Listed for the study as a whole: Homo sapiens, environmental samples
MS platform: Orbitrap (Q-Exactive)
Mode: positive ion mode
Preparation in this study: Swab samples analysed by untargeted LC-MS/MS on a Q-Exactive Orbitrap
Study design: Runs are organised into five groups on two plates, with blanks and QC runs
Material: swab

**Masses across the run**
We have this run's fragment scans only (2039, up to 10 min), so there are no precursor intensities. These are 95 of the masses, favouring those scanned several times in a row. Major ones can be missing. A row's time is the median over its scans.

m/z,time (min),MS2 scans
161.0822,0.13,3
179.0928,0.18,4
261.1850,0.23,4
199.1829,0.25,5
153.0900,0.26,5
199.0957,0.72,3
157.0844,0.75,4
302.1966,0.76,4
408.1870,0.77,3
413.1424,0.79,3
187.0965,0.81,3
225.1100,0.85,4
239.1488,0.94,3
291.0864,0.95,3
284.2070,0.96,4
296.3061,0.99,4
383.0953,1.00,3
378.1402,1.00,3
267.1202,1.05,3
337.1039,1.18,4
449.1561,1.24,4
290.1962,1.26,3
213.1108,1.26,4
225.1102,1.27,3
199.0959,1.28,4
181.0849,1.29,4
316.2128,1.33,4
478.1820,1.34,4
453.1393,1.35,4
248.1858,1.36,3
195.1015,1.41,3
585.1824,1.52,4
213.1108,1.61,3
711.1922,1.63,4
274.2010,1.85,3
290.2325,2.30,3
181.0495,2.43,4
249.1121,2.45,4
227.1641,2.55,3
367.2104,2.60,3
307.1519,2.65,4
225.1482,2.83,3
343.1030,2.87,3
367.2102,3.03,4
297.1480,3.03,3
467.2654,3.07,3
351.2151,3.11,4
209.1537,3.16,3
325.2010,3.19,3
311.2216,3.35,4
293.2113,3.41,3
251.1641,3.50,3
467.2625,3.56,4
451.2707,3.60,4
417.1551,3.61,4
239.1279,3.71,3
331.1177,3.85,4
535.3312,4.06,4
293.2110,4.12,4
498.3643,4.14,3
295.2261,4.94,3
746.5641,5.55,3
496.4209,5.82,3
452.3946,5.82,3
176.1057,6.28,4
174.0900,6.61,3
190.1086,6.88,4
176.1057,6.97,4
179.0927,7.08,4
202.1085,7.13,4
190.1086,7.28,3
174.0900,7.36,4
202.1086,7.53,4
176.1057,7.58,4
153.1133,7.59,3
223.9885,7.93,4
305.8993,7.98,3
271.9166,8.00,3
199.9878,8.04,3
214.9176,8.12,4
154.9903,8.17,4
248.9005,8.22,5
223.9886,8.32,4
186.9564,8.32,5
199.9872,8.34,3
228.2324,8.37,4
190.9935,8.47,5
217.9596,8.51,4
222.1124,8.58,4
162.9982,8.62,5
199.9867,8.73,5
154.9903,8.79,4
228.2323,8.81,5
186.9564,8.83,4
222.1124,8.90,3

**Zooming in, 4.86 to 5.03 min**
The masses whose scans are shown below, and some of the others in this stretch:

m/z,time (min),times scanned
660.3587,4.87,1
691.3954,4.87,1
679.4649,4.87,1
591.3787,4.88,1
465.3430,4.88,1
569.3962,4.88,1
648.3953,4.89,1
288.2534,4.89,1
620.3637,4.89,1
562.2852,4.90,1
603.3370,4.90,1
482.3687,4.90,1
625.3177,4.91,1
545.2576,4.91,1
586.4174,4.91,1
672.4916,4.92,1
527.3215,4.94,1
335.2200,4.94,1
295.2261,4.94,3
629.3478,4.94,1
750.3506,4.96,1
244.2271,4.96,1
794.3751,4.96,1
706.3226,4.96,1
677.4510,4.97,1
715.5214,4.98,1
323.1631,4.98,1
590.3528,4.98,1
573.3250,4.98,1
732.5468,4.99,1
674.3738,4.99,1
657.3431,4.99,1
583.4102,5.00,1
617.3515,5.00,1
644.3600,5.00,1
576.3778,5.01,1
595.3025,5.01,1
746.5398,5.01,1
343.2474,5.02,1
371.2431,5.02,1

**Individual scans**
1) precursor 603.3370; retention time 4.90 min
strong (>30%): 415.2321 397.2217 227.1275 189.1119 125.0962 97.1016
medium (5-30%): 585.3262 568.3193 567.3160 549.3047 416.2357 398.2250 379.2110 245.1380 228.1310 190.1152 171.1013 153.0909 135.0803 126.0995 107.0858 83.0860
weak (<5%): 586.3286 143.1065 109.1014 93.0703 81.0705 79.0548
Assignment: Best ion formula, uncertain: C30H51O12+.
Peak assignments:
585.3262 C30H49O11+ (loss of H2O)
567.3160 C30H47O10+ (loss of 2 H2O)
549.3047 C30H45O9+ (loss of 3 H2O)
415.2321 C21H35O8+
397.2217 C21H33O7+
379.2110 C21H31O6+
245.1380 C12H21O5+
227.1275 C12H19O4+
189.1119 C9H17O4+
171.1013 C9H15O3+
153.0909 C9H13O2+
143.1065 C8H15O2+
107.0858 C8H11+
97.1016 C7H13+
83.0860 C6H11+
81.0705 C6H9+
79.0548 C6H7+

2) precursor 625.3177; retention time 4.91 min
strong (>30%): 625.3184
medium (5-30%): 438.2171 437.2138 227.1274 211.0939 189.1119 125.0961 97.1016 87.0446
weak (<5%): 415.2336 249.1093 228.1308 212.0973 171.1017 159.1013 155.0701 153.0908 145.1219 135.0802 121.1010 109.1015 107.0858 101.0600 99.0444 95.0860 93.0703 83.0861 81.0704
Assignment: Best ion formula, uncertain: C30H50NaO12+.
Peak assignments:
625.3184 precursor
437.2138 C21H34NaO8+
415.2336 C21H35O8+
249.1093 C12H18NaO4+
227.1274 C12H19O4+
211.0939 C9H16NaO4+
189.1119 C9H17O4+
171.1017 C9H15O3+
159.1013 C8H15O3+
155.0701 C8H11O3+
153.0908 C9H13O2+
145.1219 C8H17O2+
121.1010 C9H13+
109.1015 C8H13+
107.0858 C8H11+
101.0600 C5H9O2+
99.0444 C5H7O2+
97.1016 C7H13+
95.0860 C7H11+
93.0703 C7H9+
87.0446 C4H7O2+
83.0861 C6H11+
81.0704 C6H9+

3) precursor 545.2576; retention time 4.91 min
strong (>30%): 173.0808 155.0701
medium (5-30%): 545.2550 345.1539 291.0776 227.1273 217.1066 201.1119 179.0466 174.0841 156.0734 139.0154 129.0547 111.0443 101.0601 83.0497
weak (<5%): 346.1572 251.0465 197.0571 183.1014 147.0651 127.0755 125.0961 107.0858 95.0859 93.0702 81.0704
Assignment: Best ion formula, uncertain: C26H41O12+.
Peak assignments:
545.2550 precursor
345.1539 C16H25O8+
227.1273 C12H19O4+
217.1066 C10H17O5+
201.1119 C10H17O4+
173.0808 C8H13O4+
155.0701 C8H11O3+
147.0651 C6H11O4+
129.0547 C6H9O3+
111.0443 C6H7O2+
101.0601 C5H9O2+
83.0497 C5H7O+

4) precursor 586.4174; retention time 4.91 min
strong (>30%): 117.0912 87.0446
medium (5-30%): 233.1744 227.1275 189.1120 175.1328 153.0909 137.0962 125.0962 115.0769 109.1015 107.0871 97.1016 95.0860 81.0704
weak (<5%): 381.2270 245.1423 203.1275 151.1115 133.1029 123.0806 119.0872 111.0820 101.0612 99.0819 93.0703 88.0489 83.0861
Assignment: Best ion formula, uncertain: C28H60NO11+.
Peak assignments:
233.1744 C12H25O4+
227.1275 C12H19O4+
203.1275 C10H19O4+
189.1120 C9H17O4+
175.1328 C9H19O3+
153.0909 C9H13O2+
137.0962 C9H13O+
117.0912 C6H13O2+
109.1015 C8H13+
97.1016 C7H13+
95.0860 C7H11+
93.0703 C7H9+
87.0446 C4H7O2+
83.0861 C6H11+
81.0704 C6H9+

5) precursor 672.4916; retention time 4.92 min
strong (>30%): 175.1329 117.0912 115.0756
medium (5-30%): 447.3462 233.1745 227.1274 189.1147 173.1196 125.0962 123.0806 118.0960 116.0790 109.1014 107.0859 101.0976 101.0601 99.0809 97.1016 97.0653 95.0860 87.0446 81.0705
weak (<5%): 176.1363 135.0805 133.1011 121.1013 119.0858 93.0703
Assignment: C33H70NO12+; most likely C33H66O12 as [M+NH4]+. No structure assigned. A better scan would help confirm this.
Possible structures for C33H66O12 [M+NH4]+ (probability):
11% CC(O)COC(C)COC(C)COC(C)COC(C)COC(C)COC(C)COC(C)COC(C)COC(C)COCC1CO1 (in silico)
89% other
Peak assignments:
233.1745 C12H25O4+
227.1274 C12H19O4+
175.1329 C9H19O3+
133.1011 C10H13+
121.1013 C9H13+
117.0912 C6H13O2+
115.0756 C6H11O2+
109.1014 C8H13+
107.0859 C8H11+
101.0601 C5H9O2+
99.0809 C6H11O+
97.1016 C7H13+
97.0653 C6H9O+
95.0860 C7H11+
93.0703 C7H9+
87.0446 C4H7O2+
81.0705 C6H9+

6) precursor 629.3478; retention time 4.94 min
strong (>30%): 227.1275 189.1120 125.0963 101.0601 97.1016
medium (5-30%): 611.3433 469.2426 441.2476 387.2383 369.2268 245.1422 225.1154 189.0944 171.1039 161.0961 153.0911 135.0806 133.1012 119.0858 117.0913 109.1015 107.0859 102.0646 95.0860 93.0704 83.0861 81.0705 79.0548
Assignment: Low-mass fragments fit 133.1012 C10H13+, 119.0858 C9H11+, 117.0913 C6H13O2+, 109.1015 C8H13+, 107.0859 C8H11+, 101.0601 C5H9O2+, 97.1016 C7H13+, 95.0860 C7H11+, 93.0704 C7H9+, 83.0861 C6H11+, 81.0705 C6H9+, 79.0548 C6H7+. Formula: undetermined. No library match.

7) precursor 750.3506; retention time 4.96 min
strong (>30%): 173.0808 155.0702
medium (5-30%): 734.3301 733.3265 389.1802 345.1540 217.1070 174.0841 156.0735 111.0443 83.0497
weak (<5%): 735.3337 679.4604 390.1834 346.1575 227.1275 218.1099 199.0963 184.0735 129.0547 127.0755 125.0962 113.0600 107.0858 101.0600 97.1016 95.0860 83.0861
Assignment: Precursor loses NH3 to 733.3265. Low-mass fragments fit 155.0702 C8H11O3+, 111.0443 C6H7O2+, 83.0497 C5H7O+. Formula: undetermined. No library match.

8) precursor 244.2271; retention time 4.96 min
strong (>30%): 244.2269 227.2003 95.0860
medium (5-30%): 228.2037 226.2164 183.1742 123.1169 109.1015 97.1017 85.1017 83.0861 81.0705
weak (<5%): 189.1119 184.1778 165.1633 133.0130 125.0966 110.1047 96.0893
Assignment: [M+H]+ of C14H29NO2; a weak lead is N-lauroylethanolamine, CCCCCCCCCCCC(=O)NCCO or something close to it. Class: Organonitrogen compounds.
Peak assignments:
244.2269 precursor
227.2003 C14H27O2+ (loss of NH3)
226.2164 C14H28NO+ (loss of H2O)
183.1742 C12H23O+ (loss of C2H7NO)
123.1169 C9H15+
109.1015 C8H13+
97.1017 C7H13+
95.0860 C7H11+
85.1017 C6H13+
83.0861 C6H11+
81.0705 C6H9+

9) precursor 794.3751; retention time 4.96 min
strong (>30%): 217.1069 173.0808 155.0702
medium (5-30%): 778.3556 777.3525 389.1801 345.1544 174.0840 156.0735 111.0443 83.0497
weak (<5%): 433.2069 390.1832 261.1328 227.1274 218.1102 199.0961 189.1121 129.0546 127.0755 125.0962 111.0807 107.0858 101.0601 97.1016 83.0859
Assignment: Low-mass fragments fit 155.0702 C8H11O3+, 111.0443 C6H7O2+, 83.0497 C5H7O+. Formula: undetermined. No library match.

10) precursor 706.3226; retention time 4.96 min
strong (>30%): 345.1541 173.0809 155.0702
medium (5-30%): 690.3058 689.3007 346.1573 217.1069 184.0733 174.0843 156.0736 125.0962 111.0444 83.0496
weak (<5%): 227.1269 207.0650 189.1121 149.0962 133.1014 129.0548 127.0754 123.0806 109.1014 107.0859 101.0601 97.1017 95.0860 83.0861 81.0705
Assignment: Low-mass fragments fit 155.0702 C8H11O3+, 111.0444 C6H7O2+, 83.0496 C5H7O+. Formula: undetermined. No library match.

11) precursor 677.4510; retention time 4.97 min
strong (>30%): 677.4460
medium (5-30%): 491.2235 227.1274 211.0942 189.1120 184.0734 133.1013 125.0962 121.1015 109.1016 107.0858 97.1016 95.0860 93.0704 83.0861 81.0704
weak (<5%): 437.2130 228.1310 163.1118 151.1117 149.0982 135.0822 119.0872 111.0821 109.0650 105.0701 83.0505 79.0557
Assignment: Low-mass fragments fit 163.1118 C11H15O+, 151.1117 C10H15O+, 133.1013 C10H13+, 121.1015 C9H13+, 109.1016 C8H13+, 109.0650 C7H9O+, 107.0858 C8H11+, 105.0701 C8H9+, 97.1016 C7H13+, 95.0860 C7H11+, 93.0704 C7H9+, 83.0861 C6H11+, 81.0704 C6H9+. Formula: undetermined. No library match.

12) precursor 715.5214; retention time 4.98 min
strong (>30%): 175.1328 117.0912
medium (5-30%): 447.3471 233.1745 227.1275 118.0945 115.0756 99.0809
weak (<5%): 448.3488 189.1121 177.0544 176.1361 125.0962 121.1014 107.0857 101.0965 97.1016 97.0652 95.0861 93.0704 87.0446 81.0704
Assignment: [M+H]+ of C36H74O13; best candidate, uncertain: PPG (12), CC(O)COC(C)COC(C)COC(C)COC(C)COC(C)COC(C)COC(C)COC(C)COC(C)COC(C)COC(C)CO. Class: Organooxygen compounds.
Possible structures for C36H74O13 [M+H]+ (probability):
67% PPG (12), CC(O)COC(C)COC(C)COC(C)COC(C)COC(C)COC(C)COC(C)COC(C)COC(C)COC(C)COC(C)CO
33% other
Peak assignments:
233.1745 C12H25O4+
227.1275 C12H19O4+
175.1328 C9H19O3+
117.0912 C6H13O2+
115.0756 C6H11O2+
99.0809 C6H11O+
97.0652 C6H9O+

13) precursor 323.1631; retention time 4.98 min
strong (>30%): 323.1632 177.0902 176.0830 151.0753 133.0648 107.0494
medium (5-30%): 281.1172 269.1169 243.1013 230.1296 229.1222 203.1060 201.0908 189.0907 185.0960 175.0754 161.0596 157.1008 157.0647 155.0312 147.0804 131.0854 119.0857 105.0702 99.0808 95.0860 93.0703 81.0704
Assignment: Precursor loses C3H6 to 281.1172. Low-mass fragments fit 157.1008 C12H13+, 131.0854 C10H11+, 119.0857 C9H11+, 107.0494 C7H7O+, 105.0702 C8H9+, 99.0808 C6H11O+, 95.0860 C7H11+, 93.0703 C7H9+, 81.0704 C6H9+. Ranked ion formulas (unconfirmed): C21H23O3+ 0.42. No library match.

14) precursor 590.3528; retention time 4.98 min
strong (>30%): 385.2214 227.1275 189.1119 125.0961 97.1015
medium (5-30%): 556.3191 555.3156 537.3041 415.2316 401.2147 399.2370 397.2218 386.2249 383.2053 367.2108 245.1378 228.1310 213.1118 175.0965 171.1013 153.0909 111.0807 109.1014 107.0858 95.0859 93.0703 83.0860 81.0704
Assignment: Best ion formula, uncertain: C29H52NO11+.
Peak assignments:
555.3156 C29H47O10+ (loss of H2O + NH3)
537.3041 C29H45O9+ (loss of 2 H2O + NH3)
415.2316 C21H35O8+
399.2370 C21H35O7+
397.2218 C21H33O7+
385.2214 C20H33O7+
383.2053 C20H31O7+
367.2108 C20H31O6+
245.1378 C12H21O5+
227.1275 C12H19O4+
213.1118 C11H17O4+
189.1119 C9H17O4+
175.0965 C8H15O4+
171.1013 C9H15O3+
153.0909 C9H13O2+
111.0807 C7H11O+
109.1014 C8H13+
107.0858 C8H11+
97.1015 C7H13+
95.0859 C7H11+
93.0703 C7H9+
83.0860 C6H11+
81.0704 C6H9+

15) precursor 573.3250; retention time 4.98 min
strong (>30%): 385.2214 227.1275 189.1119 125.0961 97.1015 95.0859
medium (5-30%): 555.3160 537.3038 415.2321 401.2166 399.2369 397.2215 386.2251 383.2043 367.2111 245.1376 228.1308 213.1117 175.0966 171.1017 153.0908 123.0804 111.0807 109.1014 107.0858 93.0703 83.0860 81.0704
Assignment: Precursor loses H2O to 555.3160, 2 H2O to 537.3038. Ranked ion formulas (unconfirmed): C29H49O11+ 0.54; C27H50NaO11+ 0.16. Under C29H49O11+: fragment formulas: 555.3160 C29H47O10+, 415.2321 C21H35O8+, 401.2166 C20H33O8+, 399.2369 C21H35O7+, 397.2215 C21H33O7+, 385.2214 C20H33O7+, 367.2111 C20H31O6+, 245.1376 C12H21O5+, 227.1275 C12H19O4+, 213.1117 C11H17O4+, 189.1119 C9H17O4+, 175.0966 C8H15O4+, 171.1017 C9H15O3+, 153.0908 C9H13O2+, 111.0807 C7H11O+, 109.1014 C8H13+, 107.0858 C8H11+, 97.1015 C7H13+, 95.0859 C7H11+, 93.0703 C7H9+, 83.0860 C6H11+, 81.0704 C6H9+. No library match.

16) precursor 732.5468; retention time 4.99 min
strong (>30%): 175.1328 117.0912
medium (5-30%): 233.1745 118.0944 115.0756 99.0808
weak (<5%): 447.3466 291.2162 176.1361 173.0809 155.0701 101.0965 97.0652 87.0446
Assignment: Comes out with scan 12, and the two masses fit one molecule, C36H74O13, as [M+H]+ there and [M+NH4]+ here. [M+NH4]+ of C36H74O13; best candidate, uncertain: PPG (12), CC(O)COC(C)COC(C)COC(C)COC(C)COC(C)COC(C)COC(C)COC(C)COC(C)COC(C)COC(C)CO. Class: Organooxygen compounds.
Possible structures for C36H74O13 [M+NH4]+ (probability):
69% PPG (12), CC(O)COC(C)COC(C)COC(C)COC(C)COC(C)COC(C)COC(C)COC(C)COC(C)COC(C)COC(C)CO
5% OCCCOCCCOCCCOCCCOCCCOCCCOCCCOCCCOCCCOCCCOCCCOCCCO
26% other
Peak assignments:
233.1745 C12H25O4+
175.1328 C9H19O3+
155.0701 C8H11O3+
117.0912 C6H13O2+
115.0756 C6H11O2+
101.0965 C6H13O+
99.0808 C6H11O+

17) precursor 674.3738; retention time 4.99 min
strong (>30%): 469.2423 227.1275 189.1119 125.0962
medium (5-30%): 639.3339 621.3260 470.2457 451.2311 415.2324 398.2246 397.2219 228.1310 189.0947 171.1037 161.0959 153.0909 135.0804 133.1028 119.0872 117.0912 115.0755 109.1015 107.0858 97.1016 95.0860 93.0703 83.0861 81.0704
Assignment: Best ion formula, uncertain: C33H56NO13+. Another ion of the same compound would help confirm this.
Peak assignments:
621.3260 C33H49O11+ (loss of 2 H2O + NH3)
469.2423 C24H37O9+
451.2311 C24H35O8+
415.2324 C21H35O8+
397.2219 C21H33O7+
227.1275 C12H19O4+
189.1119 C9H17O4+
161.0959 C11H13O+
153.0909 C9H13O2+
117.0912 C6H13O2+
115.0755 C6H11O2+
109.1015 C8H13+
107.0858 C8H11+
97.1016 C7H13+
95.0860 C7H11+
93.0703 C7H9+
83.0861 C6H11+
81.0704 C6H9+

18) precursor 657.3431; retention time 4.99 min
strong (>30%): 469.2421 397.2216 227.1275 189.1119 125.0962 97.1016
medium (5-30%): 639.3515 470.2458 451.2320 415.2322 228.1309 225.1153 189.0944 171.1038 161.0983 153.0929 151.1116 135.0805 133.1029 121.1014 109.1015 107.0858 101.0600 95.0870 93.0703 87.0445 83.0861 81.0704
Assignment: Low-mass fragments fit 121.1014 C9H13+, 109.1015 C8H13+, 107.0858 C8H11+, 101.0600 C5H9O2+, 97.1016 C7H13+, 93.0703 C7H9+, 87.0445 C4H7O2+, 83.0861 C6H11+, 81.0704 C6H9+. Formula: undetermined. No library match.

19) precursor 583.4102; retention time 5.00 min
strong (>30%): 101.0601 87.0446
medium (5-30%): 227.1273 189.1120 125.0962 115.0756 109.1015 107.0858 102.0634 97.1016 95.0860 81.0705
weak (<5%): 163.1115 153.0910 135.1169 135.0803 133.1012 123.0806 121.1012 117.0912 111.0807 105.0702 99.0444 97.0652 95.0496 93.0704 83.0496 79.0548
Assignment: Low-mass fragments fit 115.0756 C6H11O2+, 109.1015 C8H13+, 107.0858 C8H11+, 101.0601 C5H9O2+, 97.1016 C7H13+, 95.0860 C7H11+, 87.0446 C4H7O2+, 81.0705 C6H9+. Ranked ion formulas (unconfirmed): C35H55N2O5+ 0.49. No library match.

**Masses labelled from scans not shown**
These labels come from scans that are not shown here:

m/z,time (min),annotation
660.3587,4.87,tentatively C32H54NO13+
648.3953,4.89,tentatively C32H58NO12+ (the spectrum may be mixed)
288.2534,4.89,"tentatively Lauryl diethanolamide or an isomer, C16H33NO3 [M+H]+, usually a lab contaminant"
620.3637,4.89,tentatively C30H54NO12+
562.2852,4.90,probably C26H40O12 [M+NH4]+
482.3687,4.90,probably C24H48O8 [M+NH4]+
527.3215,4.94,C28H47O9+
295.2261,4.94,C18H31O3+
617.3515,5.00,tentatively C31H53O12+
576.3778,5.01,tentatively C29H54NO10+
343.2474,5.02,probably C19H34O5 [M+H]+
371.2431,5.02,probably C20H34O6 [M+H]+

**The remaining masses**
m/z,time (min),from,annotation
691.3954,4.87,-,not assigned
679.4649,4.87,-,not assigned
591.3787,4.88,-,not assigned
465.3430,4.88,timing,probably [M+H]+ of the molecule that gives 482.3687 (C24H48O8)
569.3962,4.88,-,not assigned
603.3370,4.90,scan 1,tentatively C30H51O12+
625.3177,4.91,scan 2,tentatively C30H50NaO12+
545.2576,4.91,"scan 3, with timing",probably [M+H]+ of the molecule that gives 562.2852 (C26H40O12)
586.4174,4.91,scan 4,tentatively C28H60NO11+
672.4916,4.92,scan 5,probably C33H66O12 [M+NH4]+
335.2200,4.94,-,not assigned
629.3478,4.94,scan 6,not assigned
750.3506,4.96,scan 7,not assigned
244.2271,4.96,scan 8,"tentatively N-lauroylethanolamine or an isomer, C14H29NO2 [M+H]+"
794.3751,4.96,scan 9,not assigned
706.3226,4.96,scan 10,not assigned
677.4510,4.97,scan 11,not assigned
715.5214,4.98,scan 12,"tentatively PPG (12), C36H74O13 [M+H]+, usually a lab contaminant"
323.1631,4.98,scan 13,not assigned
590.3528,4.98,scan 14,tentatively C29H52NO11+
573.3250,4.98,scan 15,not assigned
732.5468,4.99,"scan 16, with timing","probably [M+NH4]+ of the molecule that gives 715.5214 (tentatively PPG (12)), usually a lab contaminant"
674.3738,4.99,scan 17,tentatively C33H56NO13+
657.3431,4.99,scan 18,not assigned
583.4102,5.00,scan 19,not assigned
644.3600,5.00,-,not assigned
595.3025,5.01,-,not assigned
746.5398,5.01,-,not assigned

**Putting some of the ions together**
- At 4.90 min, 2 masses probably come from one molecule, C26H40O12: 562.2852 [M+NH4]+ and 545.2576 [M+H]+.
- At 4.90 min, 2 masses probably come from one molecule, C24H48O8: 482.3687 [M+NH4]+ and 465.3430 [M+H]+.
- At 4.98 min, 2 masses probably come from one molecule, tentatively PPG (12) (C36H74O13), usually a lab contaminant: 715.5214 [M+H]+ and 732.5468 [M+NH4]+.